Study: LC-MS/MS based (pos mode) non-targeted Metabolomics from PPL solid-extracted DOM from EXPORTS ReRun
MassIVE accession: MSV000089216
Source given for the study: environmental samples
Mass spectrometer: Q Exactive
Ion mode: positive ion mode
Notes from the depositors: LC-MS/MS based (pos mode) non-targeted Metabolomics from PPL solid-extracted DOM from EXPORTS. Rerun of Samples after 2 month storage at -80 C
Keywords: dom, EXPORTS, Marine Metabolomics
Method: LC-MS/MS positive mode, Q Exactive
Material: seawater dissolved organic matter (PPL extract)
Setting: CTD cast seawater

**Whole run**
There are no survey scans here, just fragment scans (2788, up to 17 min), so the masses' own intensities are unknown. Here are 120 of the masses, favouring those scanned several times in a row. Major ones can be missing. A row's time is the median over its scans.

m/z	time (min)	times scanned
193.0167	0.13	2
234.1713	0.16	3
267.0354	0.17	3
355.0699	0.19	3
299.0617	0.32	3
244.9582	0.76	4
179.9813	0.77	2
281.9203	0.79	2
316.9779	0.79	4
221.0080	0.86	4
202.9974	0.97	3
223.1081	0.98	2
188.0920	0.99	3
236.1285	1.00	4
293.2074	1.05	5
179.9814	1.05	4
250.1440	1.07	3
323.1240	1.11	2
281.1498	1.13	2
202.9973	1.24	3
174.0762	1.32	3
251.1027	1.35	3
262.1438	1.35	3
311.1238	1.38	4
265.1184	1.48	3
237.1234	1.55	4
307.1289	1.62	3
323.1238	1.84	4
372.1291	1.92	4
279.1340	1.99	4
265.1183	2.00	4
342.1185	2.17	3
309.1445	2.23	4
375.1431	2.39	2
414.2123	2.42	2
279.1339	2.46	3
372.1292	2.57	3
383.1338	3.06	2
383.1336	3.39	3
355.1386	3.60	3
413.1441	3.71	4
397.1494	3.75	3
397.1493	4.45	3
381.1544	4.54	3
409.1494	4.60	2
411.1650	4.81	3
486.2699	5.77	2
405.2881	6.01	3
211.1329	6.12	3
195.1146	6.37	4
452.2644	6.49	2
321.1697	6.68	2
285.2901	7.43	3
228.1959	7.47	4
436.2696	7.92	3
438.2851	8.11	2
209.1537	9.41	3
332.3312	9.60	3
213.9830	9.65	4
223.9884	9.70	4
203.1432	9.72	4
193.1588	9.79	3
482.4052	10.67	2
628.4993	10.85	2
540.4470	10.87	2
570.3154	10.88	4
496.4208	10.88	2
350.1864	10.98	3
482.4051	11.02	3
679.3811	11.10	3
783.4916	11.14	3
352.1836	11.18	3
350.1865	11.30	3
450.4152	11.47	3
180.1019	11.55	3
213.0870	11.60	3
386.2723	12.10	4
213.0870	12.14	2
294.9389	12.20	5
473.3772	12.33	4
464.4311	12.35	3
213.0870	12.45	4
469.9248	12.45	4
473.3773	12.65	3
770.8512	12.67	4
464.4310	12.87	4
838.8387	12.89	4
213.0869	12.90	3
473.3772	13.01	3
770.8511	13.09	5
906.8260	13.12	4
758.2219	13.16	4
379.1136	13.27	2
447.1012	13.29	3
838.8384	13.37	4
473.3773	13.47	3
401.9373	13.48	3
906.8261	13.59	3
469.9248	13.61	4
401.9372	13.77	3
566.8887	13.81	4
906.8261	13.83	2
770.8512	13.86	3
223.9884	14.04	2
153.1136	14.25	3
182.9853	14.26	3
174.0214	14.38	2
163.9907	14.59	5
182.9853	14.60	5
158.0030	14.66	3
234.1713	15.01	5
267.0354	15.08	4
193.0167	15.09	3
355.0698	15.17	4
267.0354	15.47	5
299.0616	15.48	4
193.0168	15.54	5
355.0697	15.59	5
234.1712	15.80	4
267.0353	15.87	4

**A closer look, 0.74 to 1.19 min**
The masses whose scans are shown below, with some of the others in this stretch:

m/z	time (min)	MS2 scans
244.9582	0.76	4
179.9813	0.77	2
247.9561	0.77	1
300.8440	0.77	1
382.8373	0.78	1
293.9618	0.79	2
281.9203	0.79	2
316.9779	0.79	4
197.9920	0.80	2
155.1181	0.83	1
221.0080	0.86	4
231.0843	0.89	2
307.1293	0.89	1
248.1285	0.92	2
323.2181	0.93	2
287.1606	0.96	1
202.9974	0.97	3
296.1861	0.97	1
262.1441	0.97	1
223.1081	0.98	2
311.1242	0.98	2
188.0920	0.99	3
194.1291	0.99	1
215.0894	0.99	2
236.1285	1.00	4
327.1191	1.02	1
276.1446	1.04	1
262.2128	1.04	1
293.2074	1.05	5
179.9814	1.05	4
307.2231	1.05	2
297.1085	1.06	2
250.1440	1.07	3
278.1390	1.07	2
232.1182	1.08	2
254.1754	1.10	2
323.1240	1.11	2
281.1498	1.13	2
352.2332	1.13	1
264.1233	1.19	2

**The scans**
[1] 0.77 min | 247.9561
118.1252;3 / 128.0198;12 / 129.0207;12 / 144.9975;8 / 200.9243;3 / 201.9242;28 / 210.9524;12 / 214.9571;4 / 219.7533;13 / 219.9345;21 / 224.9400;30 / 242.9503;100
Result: Likely inorganic or metal-containing ion.

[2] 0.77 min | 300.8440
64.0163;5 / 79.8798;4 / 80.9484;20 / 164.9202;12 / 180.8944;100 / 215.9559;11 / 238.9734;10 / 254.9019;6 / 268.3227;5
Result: Likely inorganic or metal-containing ion.

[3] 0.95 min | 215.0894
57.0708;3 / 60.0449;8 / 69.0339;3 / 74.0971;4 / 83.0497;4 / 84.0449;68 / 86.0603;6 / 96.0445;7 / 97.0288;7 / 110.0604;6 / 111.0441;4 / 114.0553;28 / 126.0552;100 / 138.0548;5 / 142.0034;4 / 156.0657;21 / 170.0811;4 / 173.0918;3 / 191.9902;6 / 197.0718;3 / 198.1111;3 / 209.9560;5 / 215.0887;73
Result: By mass alone: 156.0657 C7H10NO3+, 138.0548 C7H8NO2+, 110.0604 C6H8NO+, 96.0445 C5H6NO+, 86.0603 C4H8NO+, 84.0449 C4H6NO+, 60.0449 C2H6NO+.

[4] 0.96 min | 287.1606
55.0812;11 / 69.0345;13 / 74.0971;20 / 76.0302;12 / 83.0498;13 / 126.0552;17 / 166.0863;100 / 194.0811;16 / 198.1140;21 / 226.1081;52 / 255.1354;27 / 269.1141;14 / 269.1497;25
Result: Losses from the precursor: H2O to 269.1497, CH4O to 255.1354. Ranked ion formulas (unconfirmed): C13H23N2O5+ 0.87. Top candidate: [M+H]+ of C13H22N2O5. Assuming C13H23N2O5+: fragment formulas: 269.1497 C13H21N2O4+, 255.1354 C12H19N2O4+, 226.1081 C11H16NO4+, 194.0811 C10H12NO3+, 166.0863 C9H12NO2+, 126.0552 C6H8NO2+, 83.0498 C5H7O+, 74.0971 C4H12N+, 69.0345 C4H5O+.

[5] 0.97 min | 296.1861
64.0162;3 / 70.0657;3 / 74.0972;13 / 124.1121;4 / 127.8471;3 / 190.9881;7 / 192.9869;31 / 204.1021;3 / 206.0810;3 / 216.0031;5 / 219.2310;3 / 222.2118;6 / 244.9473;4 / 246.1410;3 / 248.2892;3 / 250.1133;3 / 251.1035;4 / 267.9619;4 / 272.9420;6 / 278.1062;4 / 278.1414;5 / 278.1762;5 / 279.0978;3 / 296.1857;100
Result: Ion formula probably C16H26NO4+. This scan alone may not settle the call.

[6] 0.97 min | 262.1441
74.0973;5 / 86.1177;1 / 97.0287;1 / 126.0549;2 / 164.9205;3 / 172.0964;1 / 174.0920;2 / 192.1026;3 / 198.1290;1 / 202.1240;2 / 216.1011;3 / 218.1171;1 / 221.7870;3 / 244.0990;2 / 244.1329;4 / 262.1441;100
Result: Likely formula C15H19NO3 ([M+H]+, ion C15H20NO3+).
Fragment ions: m/z 74.0973 C4H12N+; m/z 97.0287 C5H5O2+; m/z 126.0549 C6H8NO2+; m/z 172.0964 C8H14NO3+ (loss of C7H6); m/z 174.0920 C11H12NO+ (loss of C4H8O2); m/z 192.1026 C11H14NO2+ (loss of C4H6O); m/z 198.1290 C14H16N+ (loss of CH2O2 + H2O); m/z 202.1240 C13H16NO+ (loss of C2H4O2); m/z 244.1329 C15H18NO2+ (loss of H2O); m/z 262.1441 C15H20NO3+ precursor

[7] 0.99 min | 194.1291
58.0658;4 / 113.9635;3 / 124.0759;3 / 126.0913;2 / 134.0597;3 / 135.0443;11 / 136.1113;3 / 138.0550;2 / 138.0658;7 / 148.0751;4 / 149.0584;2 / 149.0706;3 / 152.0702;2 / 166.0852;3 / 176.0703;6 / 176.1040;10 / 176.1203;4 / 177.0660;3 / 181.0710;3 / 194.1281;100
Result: Ion formula probably C10H16N3O+. The call may need more than this one scan.

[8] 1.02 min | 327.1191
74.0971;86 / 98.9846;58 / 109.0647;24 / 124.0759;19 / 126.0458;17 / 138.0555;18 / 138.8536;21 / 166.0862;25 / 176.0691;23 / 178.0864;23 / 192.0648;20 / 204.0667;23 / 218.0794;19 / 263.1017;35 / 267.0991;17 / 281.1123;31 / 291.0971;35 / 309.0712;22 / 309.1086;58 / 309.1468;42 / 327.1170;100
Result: Likely formula C14H18N2O7 ([M+H]+, ion C14H19N2O7+). This scan alone may not settle the call.
Fragment ions: m/z 74.0971 C4H12N+; m/z 109.0647 C7H9O+; m/z 124.0759 C7H10NO+; m/z 126.0458 C10H6+•; m/z 138.0555 C7H8NO2+; m/z 166.0862 C9H12NO2+; m/z 178.0864 C10H12NO2+; m/z 204.0667 C11H10NO3+; m/z 267.0991 C12H15N2O5+ (loss of C2H4O2); m/z 309.1086 C14H17N2O6+ (loss of H2O); m/z 327.1170 C14H19N2O7+ precursor
Structure candidates for C14H18N2O7 [M+H]+, most likely first: Humilixanthin, O=C(O)C1=CC(=CC=NC(CCCO)C(=O)O)CC(C(=O)O)N1 (0.15); not listed (0.85)

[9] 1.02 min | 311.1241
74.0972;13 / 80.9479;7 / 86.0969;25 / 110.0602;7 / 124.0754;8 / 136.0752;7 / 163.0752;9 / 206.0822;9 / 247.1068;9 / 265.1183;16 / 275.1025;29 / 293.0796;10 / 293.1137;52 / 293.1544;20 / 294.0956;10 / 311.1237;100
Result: Likely formula C14H18N2O6 ([M+H]+, ion C14H19N2O6+). Likely class: Carboxylic acids and derivatives.
Fragment ions: m/z 74.0972 C4H12N+; m/z 86.0969 C5H12N+; m/z 110.0602 C6H8NO+; m/z 124.0754 C7H10NO+; m/z 136.0752 C8H10NO+; m/z 163.0752 C10H11O2+; m/z 206.0822 C11H12NO3+; m/z 265.1183 C13H17N2O4+ (loss of CH2O2); m/z 275.1025 C14H15N2O4+ (loss of 2 H2O); m/z 293.1137 C14H17N2O5+ (loss of H2O); m/z 311.1237 C14H19N2O6+ precursor

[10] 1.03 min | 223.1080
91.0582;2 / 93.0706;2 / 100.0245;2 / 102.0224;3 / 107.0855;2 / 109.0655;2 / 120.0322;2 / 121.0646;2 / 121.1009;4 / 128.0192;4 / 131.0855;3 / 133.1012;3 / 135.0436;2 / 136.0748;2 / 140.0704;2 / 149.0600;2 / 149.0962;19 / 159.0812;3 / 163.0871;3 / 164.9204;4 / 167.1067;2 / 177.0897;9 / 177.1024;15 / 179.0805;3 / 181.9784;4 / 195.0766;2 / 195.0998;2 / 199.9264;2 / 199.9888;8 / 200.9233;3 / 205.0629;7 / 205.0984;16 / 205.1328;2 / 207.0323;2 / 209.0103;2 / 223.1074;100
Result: Ion formula probably C11H15N2O3+.
Fragment ions: m/z 93.0706 C7H9+; m/z 107.0855 C8H11+; m/z 109.0655 C7H9O+; m/z 120.0322 C6H4N2O+•; m/z 121.0646 C8H9O+; m/z 121.1009 C9H13+; m/z 131.0855 C10H11+ (loss of CH4N2O3); m/z 133.1012 C10H13+ (loss of CH2N2O3); m/z 135.0436 C8H7O2+ (loss of C3H8N2O); m/z 140.0704 C7H10NO2+ (loss of C4H5NO); m/z 149.0600 C9H9O2+ (loss of C2H6N2O); m/z 149.0962 C10H13O+ (loss of CH2N2O2); m/z 163.0871 C9H11N2O+ (loss of C2H4O2); m/z 167.1067 C10H15O2+ (loss of CN2O); m/z 177.1024 C10H13N2O+ (loss of CH2O2); m/z 195.0766 C9H11N2O3+ (loss of C2H4); m/z 205.0984 C11H13N2O2+ (loss of H2O); m/z 223.1074 C11H15N2O3+ precursor

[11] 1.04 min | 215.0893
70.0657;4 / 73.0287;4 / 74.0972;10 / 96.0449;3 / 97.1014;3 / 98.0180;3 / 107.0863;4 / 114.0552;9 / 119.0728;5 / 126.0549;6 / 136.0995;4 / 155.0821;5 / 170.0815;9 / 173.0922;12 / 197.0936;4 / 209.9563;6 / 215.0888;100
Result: By mass alone: 173.0922 C7H13N2O3+, 170.0815 C8H12NO3+, 155.0821 C7H11N2O2+, 96.0449 C5H6NO+, 73.0287 C3H5O2+, 70.0657 C4H8N+.

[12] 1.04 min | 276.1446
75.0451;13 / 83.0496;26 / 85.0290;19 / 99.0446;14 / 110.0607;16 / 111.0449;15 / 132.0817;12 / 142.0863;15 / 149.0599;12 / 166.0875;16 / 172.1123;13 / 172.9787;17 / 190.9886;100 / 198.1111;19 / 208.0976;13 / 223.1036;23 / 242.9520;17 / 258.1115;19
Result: By mass alone: 142.0863 C7H12NO2+, 110.0607 C6H8NO+, 99.0446 C5H7O2+, 85.0290 C4H5O2+, 83.0496 C5H7O+.

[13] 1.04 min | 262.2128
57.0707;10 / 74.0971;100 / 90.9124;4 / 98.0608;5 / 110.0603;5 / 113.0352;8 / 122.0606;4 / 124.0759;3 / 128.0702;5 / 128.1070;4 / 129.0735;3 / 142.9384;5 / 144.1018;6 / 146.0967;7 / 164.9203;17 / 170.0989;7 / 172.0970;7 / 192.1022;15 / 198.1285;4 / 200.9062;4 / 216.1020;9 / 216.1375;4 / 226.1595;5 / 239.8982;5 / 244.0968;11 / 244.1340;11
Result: Ion formula probably C12H28N3O3+. This ion alone may not settle the call.
Fragment ions: m/z 57.0707 C4H9+; m/z 74.0971 C4H12N+; m/z 98.0608 C5H8NO+; m/z 110.0603 C6H8NO+; m/z 113.0352 C4H5N2O2+; m/z 128.0702 C6H10NO2+; m/z 128.1070 C7H14NO+; m/z 144.1018 C7H14NO2+

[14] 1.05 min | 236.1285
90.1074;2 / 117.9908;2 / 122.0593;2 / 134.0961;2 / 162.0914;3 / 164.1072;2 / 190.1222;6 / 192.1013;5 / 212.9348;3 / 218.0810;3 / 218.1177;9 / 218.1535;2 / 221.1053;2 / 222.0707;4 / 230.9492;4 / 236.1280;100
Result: Ion formula probably C13H18NO3+.

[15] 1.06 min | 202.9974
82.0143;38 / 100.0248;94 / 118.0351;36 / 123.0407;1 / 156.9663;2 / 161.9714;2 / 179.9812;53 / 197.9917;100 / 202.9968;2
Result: Likely magnesium adduct ion: MgC4H7N2O4S+.

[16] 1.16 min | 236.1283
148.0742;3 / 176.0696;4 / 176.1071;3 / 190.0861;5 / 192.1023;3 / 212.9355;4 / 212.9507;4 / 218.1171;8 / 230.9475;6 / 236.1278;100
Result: The ion is C13H18NO3+.

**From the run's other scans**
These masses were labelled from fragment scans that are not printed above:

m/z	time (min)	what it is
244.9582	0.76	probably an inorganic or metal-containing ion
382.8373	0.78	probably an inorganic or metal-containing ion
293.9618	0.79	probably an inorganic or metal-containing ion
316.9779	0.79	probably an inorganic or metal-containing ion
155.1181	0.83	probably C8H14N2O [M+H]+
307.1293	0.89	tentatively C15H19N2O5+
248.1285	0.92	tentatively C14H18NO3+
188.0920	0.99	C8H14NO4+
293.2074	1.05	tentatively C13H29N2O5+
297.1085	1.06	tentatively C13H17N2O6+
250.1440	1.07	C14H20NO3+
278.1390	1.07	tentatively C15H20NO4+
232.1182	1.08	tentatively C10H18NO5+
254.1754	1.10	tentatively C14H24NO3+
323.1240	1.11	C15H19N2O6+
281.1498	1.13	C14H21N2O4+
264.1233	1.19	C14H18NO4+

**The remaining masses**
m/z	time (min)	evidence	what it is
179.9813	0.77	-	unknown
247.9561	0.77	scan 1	probably an inorganic or metal-containing ion
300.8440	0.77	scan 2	probably an inorganic or metal-containing ion
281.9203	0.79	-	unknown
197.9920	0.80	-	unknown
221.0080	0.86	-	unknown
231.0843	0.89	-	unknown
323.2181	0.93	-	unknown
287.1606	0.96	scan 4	unknown
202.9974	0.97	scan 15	probably a magnesium adduct ion
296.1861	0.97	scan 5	tentatively C16H26NO4+
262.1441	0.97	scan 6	probably C15H19NO3 [M+H]+
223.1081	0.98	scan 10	tentatively C11H15N2O3+
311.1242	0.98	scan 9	probably C14H18N2O6 [M+H]+
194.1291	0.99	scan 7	tentatively C10H16N3O+
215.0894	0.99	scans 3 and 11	unknown
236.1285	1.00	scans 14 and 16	tentatively C13H18NO3+
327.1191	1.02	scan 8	probably C14H18N2O7 [M+H]+
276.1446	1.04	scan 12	unknown
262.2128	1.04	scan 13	tentatively C12H28N3O3+
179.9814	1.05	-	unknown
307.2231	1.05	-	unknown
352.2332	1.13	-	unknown